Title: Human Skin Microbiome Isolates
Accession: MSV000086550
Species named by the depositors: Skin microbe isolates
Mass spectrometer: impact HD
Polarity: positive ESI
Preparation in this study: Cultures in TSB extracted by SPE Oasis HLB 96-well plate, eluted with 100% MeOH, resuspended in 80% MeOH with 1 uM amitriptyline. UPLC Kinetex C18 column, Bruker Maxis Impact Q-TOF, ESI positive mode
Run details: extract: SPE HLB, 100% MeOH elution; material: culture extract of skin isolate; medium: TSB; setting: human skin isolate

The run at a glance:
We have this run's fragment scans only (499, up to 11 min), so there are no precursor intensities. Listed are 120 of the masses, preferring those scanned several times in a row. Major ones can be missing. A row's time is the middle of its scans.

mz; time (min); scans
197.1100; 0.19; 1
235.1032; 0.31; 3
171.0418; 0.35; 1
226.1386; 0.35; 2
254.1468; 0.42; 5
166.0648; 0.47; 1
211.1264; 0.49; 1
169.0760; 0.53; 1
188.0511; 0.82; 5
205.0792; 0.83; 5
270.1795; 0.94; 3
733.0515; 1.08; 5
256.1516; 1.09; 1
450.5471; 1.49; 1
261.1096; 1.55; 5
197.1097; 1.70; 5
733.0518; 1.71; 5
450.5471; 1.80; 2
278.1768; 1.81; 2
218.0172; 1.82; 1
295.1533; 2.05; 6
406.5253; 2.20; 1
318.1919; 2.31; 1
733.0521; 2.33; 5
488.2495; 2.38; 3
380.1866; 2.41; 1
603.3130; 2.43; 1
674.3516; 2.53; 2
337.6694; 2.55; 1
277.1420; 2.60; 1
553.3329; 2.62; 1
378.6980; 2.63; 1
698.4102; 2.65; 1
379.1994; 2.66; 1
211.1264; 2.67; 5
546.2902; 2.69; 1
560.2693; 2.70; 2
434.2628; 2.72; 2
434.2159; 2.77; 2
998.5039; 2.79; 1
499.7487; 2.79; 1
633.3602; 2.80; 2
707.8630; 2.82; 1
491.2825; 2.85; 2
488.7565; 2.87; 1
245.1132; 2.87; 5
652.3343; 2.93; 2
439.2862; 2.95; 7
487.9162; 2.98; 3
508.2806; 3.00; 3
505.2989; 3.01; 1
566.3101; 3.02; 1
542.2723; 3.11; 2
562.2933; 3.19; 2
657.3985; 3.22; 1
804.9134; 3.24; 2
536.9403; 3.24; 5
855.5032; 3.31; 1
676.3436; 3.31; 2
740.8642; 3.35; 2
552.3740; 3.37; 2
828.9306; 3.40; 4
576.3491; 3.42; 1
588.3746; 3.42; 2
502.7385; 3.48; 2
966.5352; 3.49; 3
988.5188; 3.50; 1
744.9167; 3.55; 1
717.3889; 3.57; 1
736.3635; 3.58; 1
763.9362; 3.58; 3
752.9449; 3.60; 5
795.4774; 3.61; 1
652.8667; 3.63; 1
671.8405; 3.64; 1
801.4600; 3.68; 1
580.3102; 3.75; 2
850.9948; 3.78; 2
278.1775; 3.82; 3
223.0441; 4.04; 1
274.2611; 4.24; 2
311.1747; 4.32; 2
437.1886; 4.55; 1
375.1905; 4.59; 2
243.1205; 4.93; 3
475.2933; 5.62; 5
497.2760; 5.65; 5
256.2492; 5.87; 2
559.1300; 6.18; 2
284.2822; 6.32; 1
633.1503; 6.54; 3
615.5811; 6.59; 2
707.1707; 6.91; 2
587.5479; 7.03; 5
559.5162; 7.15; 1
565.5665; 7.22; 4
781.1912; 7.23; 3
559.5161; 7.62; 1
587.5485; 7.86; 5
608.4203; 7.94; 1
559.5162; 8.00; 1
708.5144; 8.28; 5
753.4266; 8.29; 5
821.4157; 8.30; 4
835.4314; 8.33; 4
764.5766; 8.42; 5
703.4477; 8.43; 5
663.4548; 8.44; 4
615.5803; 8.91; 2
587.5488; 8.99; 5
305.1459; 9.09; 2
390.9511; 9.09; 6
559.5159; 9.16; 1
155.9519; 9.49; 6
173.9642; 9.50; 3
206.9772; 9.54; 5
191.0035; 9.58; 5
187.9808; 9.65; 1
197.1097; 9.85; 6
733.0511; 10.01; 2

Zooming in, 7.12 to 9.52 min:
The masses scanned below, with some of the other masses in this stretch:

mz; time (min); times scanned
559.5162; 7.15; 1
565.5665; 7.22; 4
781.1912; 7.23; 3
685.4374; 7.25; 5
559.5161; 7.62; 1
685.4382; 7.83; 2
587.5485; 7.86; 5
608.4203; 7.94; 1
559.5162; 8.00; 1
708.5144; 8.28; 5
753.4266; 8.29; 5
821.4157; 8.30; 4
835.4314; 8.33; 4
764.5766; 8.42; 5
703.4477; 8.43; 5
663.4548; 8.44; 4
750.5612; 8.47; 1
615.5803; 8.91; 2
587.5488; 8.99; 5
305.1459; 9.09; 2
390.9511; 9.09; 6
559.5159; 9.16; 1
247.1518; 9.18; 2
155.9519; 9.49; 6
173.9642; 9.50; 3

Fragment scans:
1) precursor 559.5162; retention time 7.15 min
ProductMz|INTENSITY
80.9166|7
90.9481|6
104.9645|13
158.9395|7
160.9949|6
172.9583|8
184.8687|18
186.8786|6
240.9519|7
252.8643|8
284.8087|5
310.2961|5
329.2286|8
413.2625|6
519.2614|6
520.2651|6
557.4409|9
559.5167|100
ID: Reads as inorganic or metal-containing ion. (p = 0.65)

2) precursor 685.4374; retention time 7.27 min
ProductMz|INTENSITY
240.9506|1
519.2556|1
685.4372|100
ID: Composition C42H63NaO4P+; not identified further. Another ion of the same compound would help confirm this.

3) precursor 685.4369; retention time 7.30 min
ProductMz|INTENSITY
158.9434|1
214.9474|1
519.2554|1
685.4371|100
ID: Best ion formula, uncertain: C42H63NaO4P+. Another ion of the same compound would help confirm this.

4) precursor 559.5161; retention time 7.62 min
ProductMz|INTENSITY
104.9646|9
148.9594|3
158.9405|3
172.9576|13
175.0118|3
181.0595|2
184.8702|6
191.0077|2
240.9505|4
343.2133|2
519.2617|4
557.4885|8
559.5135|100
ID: Reads as inorganic or metal-containing ion. (p = 0.80)

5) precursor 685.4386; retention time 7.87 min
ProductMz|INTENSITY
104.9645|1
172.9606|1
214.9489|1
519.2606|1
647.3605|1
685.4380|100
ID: Best ion formula, uncertain: C42H63NaO4P+. Another ion of the same compound would help confirm this.

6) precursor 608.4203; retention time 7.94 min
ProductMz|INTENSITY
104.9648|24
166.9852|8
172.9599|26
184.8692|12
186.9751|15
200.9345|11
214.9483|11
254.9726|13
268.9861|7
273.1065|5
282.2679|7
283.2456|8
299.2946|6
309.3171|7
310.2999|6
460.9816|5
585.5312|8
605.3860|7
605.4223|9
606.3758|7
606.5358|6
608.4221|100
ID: Best ion formula, uncertain: C31H64NO6P2+. This scan alone may not settle the call.

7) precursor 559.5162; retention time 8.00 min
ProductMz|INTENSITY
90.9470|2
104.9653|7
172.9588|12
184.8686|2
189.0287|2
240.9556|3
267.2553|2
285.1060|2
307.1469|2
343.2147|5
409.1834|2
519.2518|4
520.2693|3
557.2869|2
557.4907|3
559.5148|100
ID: Reads as inorganic or metal-containing ion. (p = 0.80)

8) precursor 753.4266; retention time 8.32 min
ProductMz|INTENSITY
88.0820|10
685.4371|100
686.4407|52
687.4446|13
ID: Formula candidates: C40H67O9P2+, score 0.10.

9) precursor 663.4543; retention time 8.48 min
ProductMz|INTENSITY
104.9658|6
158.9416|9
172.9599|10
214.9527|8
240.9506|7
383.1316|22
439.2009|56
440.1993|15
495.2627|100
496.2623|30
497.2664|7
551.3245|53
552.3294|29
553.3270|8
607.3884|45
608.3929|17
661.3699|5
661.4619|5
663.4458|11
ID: Composition C42H64O4P+; not identified further. This scan alone may not settle the call.

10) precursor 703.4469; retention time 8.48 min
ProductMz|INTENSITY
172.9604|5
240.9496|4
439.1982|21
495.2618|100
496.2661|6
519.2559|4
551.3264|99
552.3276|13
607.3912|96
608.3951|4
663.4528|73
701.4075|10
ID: Best ion formula, uncertain: C42H65NaO5P+. (p = 0.87)

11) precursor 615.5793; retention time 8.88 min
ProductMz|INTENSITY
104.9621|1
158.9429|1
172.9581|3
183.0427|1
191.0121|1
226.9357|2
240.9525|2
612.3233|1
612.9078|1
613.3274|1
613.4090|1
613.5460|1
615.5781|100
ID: Best ion formula, uncertain: C38H76N2NaO2+. This scan alone may not settle the call.

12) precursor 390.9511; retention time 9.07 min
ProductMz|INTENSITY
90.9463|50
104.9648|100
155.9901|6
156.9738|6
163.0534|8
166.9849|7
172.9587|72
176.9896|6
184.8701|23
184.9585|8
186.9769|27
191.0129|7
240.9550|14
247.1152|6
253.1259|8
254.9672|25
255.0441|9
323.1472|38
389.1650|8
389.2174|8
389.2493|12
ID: Reads as inorganic or metal-containing ion. (p = 0.80)

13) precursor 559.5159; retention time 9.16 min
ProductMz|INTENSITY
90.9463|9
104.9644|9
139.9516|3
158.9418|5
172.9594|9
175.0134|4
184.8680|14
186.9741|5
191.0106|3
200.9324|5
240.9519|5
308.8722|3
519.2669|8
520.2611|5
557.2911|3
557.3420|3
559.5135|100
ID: Reads as inorganic or metal-containing ion. (p = 0.80)

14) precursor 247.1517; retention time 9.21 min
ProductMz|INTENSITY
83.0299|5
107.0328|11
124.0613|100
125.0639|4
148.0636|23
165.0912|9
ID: Unknown.

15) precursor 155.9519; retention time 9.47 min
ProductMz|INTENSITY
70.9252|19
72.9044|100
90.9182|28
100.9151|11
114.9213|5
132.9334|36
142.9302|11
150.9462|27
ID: Reads as inorganic or metal-containing ion. (p = 0.80)

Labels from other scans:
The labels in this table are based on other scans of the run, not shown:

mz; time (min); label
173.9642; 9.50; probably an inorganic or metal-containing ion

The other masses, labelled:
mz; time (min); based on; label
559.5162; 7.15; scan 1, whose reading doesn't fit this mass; no label
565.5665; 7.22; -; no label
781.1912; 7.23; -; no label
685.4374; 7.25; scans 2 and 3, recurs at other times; probably C42H63NaO4P+ (perhaps background, or a peak's tail)
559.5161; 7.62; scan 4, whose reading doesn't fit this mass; no label
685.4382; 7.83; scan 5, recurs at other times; tentatively C42H63NaO4P+ (perhaps background, or a peak's tail)
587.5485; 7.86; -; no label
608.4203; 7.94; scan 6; tentatively C31H64NO6P2+
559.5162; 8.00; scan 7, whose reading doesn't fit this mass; no label
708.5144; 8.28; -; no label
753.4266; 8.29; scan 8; no label
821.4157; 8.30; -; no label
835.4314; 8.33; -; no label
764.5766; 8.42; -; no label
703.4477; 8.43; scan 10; tentatively C42H65NaO5P+
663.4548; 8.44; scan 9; probably C42H64O4P+
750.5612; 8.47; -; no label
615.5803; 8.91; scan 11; tentatively C38H76N2NaO2+
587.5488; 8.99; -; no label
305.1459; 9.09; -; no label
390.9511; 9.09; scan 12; probably an inorganic or metal-containing ion
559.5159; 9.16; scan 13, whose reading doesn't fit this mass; no label
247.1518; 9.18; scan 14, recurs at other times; no label (perhaps background, or a peak's tail)
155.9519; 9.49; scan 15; probably an inorganic or metal-containing ion